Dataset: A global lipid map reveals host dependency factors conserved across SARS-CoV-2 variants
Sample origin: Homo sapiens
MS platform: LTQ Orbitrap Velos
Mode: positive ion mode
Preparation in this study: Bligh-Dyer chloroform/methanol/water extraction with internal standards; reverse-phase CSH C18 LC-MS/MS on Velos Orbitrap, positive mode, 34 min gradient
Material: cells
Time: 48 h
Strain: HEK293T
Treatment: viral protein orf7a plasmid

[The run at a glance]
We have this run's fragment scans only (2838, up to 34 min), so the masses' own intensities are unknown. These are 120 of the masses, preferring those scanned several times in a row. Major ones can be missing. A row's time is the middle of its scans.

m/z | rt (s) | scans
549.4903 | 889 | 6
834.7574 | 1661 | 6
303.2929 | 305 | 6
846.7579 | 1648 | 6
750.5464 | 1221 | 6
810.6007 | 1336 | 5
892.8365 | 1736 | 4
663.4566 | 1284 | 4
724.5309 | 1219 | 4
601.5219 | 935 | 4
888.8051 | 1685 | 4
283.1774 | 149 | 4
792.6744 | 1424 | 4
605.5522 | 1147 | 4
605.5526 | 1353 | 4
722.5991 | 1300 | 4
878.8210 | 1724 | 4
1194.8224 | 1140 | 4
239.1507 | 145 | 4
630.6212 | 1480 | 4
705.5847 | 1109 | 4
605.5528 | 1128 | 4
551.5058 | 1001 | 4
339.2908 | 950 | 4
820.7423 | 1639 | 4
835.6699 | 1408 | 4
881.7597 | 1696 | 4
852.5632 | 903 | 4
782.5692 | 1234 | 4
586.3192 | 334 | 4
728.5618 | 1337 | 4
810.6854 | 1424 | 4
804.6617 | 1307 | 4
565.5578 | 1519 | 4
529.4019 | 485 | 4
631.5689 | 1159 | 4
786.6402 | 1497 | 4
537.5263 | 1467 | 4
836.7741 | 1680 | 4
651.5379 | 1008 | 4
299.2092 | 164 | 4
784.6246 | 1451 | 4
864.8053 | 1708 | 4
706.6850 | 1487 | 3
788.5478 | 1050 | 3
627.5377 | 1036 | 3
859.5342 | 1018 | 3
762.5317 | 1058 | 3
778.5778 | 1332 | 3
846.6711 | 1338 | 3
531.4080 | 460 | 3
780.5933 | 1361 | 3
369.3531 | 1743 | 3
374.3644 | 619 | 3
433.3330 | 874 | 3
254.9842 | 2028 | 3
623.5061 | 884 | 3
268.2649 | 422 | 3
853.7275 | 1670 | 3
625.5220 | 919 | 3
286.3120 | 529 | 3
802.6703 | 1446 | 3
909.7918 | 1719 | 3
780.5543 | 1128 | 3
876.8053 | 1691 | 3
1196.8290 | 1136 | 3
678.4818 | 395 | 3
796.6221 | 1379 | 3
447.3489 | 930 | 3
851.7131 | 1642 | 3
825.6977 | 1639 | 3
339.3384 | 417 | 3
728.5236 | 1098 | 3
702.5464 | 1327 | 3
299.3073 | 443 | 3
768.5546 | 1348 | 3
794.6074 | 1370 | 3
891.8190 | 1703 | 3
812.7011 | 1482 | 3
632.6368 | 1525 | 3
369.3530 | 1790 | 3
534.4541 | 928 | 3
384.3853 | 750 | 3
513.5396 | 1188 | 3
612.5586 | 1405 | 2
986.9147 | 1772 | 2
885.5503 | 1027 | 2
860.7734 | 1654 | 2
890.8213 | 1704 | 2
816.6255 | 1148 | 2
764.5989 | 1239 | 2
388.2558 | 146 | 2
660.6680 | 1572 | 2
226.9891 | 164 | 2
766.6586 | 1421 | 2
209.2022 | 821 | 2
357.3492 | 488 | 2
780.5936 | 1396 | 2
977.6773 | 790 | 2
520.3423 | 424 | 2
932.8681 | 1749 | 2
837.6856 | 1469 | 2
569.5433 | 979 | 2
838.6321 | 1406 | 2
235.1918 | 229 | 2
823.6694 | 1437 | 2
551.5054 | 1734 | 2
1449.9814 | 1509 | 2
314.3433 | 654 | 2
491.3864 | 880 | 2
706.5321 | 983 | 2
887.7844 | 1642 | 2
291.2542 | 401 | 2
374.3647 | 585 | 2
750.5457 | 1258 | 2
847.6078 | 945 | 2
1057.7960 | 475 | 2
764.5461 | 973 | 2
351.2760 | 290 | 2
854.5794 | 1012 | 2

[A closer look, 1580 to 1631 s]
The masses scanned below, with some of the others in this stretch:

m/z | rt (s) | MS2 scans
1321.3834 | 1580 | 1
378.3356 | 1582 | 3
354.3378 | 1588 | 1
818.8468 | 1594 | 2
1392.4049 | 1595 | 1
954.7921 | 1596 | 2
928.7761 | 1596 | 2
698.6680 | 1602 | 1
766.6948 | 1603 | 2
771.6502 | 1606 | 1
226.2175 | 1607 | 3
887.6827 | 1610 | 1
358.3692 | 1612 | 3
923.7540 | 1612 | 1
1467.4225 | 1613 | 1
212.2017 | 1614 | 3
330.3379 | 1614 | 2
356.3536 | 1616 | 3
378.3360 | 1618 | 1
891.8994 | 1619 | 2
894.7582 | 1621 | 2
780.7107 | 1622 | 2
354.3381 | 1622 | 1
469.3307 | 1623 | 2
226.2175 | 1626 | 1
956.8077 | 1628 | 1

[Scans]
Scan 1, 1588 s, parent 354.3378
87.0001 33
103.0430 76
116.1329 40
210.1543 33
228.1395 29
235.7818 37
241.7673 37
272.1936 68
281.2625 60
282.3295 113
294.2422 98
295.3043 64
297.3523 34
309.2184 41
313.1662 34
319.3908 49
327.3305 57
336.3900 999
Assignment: Ion formula C22H44NO2+; adduct and structure open. A better scan would help confirm this. Some main peaks are unassigned, so the spectrum may be mixed.

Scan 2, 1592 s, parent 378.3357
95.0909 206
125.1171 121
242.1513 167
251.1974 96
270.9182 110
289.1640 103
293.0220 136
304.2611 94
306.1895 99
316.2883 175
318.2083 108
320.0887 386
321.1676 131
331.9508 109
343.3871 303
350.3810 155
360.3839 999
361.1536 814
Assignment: Ion formula probably C22H45NNaO2+. Another ion of the same compound would help confirm this. Some main peaks are unassigned, so the spectrum may be mixed.

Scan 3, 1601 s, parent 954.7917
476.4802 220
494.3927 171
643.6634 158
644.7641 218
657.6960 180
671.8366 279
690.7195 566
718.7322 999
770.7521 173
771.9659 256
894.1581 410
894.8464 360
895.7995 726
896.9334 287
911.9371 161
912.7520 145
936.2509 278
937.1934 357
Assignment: Ion formula probably C56H109NO8P+. Another ion of the same compound would help confirm this.

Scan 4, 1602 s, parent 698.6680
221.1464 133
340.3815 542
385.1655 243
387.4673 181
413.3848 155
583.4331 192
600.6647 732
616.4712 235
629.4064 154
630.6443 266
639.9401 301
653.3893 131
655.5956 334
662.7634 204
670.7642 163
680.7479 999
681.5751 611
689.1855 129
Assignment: Ion formula probably C43H88NO5+. A better scan would help confirm this.

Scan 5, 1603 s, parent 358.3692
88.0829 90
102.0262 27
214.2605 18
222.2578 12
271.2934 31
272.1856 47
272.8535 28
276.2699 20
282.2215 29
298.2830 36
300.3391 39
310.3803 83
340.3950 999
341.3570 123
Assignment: Ion formula probably C22H48NO2+.

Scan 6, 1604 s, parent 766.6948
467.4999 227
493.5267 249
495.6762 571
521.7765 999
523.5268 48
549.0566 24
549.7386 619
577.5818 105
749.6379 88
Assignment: Ion formula C47H92NO6+; adduct and structure open. A better scan would help confirm this. Some main peaks are unassigned, so the spectrum may be mixed.

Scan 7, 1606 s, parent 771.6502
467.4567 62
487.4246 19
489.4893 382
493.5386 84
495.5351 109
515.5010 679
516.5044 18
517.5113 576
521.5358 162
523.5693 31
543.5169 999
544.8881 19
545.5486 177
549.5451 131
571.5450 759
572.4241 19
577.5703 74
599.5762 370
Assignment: Ion formula probably C47H88NaO6+. Another ion of the same compound would help confirm this.

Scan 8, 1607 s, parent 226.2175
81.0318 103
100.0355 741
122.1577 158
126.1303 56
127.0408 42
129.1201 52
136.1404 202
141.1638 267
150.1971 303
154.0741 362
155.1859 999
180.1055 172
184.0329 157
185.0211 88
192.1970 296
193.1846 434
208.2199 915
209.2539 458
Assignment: Ion formula probably C14H28NO+. A better scan would help confirm this. Some main peaks are unassigned, so the spectrum may be mixed.

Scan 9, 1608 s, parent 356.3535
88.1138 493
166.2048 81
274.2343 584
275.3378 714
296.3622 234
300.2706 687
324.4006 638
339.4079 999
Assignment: Ion formula probably C22H46NO2+. Some main peaks are unassigned, so the spectrum may be mixed.

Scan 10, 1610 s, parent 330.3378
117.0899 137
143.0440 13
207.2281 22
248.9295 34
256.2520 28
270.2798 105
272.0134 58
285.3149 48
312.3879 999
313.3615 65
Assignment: C20H44NO2+; most likely C20H40O2 as [M+NH4]+. No structure assigned. Some main peaks are unassigned, so the spectrum may be mixed.

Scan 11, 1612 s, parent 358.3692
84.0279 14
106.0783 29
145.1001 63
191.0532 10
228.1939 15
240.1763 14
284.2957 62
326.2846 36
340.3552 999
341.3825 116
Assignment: Ion formula probably C22H48NO2+.

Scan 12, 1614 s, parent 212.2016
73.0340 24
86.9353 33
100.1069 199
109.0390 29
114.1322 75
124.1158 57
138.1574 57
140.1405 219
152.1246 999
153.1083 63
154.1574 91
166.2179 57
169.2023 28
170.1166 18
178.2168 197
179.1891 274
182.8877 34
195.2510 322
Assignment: Ion formula probably C13H26NO+. A better scan would help confirm this. Some main peaks are unassigned, so the spectrum may be mixed.

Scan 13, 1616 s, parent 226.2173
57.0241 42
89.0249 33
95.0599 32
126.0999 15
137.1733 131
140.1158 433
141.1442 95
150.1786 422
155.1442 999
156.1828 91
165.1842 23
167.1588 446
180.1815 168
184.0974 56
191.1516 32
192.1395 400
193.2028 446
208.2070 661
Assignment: Ion formula probably C14H28NO+. Some main peaks are unassigned, so the spectrum may be mixed.

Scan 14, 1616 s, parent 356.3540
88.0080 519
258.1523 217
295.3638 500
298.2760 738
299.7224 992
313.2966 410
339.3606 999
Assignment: Ion formula C22H46NO2+; adduct and structure open.

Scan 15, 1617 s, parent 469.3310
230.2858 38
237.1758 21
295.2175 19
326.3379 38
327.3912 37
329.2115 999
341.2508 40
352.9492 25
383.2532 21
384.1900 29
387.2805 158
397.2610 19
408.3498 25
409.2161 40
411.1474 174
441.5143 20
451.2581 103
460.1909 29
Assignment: Ion formula probably C28H46NaO4+.

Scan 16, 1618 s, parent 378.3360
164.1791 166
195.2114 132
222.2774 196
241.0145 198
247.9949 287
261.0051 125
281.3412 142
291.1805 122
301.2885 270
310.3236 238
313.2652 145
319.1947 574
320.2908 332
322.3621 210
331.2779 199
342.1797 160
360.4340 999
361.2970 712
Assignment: Ion formula C22H45NNaO2+; adduct and structure open. Another ion of the same compound would help confirm this. Some main peaks are unassigned, so the spectrum may be mixed.

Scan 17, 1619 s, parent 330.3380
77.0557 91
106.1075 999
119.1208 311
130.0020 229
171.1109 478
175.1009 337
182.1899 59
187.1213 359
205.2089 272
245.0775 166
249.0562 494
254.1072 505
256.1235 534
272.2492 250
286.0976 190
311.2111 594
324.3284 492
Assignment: Ion formula probably C20H44NO2+. Some main peaks are unassigned, so the spectrum may be mixed.

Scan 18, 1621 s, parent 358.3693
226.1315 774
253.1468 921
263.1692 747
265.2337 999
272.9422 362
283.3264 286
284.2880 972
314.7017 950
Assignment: Ion formula probably C22H48NO2+.

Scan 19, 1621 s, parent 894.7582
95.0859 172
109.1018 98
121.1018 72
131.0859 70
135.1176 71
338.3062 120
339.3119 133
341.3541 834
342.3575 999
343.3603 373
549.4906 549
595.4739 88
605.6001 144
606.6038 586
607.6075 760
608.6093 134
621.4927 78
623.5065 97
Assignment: Ion formula C57H100NO6+; adduct and structure open.

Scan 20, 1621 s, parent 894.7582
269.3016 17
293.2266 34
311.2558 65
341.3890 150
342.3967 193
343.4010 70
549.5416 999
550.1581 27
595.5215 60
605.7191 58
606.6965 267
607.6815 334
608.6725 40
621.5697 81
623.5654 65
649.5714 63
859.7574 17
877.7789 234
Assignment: Ion formula probably C57H100NO6+.

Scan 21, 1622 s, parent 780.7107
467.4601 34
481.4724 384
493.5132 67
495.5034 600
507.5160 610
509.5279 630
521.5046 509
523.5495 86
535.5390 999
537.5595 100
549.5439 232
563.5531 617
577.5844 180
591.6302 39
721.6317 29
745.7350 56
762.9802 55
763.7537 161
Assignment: Ion formula C48H94NO6+; adduct and structure open. A better scan would help confirm this.

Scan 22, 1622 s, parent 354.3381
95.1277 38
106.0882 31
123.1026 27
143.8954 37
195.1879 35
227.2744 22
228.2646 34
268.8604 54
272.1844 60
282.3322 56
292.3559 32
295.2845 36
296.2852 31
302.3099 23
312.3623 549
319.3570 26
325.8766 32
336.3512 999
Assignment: Ion formula probably C22H44NO2+. A better scan would help confirm this. Some main peaks are unassigned, so the spectrum may be mixed.

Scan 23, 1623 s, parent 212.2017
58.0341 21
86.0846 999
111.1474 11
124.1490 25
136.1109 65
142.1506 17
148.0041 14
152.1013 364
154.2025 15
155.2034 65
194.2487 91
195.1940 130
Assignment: Ion formula probably C13H26NO+. Some main peaks are unassigned, so the spectrum may be mixed.

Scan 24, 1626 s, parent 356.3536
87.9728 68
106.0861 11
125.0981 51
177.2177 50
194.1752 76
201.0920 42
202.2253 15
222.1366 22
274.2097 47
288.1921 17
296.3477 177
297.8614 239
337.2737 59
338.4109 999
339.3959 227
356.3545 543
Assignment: Ion formula probably C22H46NO2+. Some main peaks are unassigned, so the spectrum may be mixed.

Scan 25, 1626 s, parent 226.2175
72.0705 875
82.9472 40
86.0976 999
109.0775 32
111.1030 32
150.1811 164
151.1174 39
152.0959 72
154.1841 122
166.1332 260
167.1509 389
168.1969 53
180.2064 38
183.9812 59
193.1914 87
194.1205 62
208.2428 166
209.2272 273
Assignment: Ion formula probably C14H28NO+. Some main peaks are unassigned, so the spectrum may be mixed.

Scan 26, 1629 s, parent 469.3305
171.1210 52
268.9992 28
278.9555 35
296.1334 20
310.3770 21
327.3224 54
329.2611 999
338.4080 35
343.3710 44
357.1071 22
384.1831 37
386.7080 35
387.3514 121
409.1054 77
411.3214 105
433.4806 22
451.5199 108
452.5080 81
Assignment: Ion formula probably C28H46NaO4+. A better scan would help confirm this. Some main peaks are unassigned, so the spectrum may be mixed.

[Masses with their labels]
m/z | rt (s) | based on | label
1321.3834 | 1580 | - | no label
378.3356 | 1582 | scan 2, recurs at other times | tentatively C22H45NNaO2+ (the spectrum may be mixed) (perhaps background, or a peak's tail)
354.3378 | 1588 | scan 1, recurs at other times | probably C22H44NO2+ (the spectrum may be mixed) (perhaps background, or a peak's tail)
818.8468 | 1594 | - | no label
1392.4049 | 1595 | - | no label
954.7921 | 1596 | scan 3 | tentatively C56H109NO8P+
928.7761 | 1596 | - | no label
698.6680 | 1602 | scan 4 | tentatively C43H88NO5+
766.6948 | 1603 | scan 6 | probably C47H92NO6+ (the spectrum may be mixed)
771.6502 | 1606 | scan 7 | tentatively C47H88NaO6+
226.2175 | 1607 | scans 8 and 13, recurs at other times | tentatively C14H28NO+ (the spectrum may be mixed) (perhaps background, or a peak's tail)
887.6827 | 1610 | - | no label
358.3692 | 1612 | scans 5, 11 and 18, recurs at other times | tentatively C22H48NO2+ (perhaps background, or a peak's tail)
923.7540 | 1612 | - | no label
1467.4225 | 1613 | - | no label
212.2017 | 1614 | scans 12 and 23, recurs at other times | tentatively C13H26NO+ (the spectrum may be mixed) (perhaps background, or a peak's tail)
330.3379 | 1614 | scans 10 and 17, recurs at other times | probably C20H40O2 [M+NH4]+ (the spectrum may be mixed) (perhaps background, or a peak's tail)
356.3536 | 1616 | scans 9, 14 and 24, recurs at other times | tentatively C22H46NO2+ (the spectrum may be mixed) (perhaps background, or a peak's tail)
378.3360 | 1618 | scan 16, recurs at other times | probably C22H45NNaO2+ (the spectrum may be mixed) (perhaps background, or a peak's tail)
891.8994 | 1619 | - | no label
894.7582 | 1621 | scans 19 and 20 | probably C57H100NO6+
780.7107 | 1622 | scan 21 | probably C48H94NO6+
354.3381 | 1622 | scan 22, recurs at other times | tentatively C22H44NO2+ (the spectrum may be mixed) (perhaps background, or a peak's tail)
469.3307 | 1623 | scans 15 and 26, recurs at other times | tentatively C28H46NaO4+ (perhaps background, or a peak's tail)
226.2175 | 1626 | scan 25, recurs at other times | tentatively C14H28NO+ (the spectrum may be mixed) (perhaps background, or a peak's tail)
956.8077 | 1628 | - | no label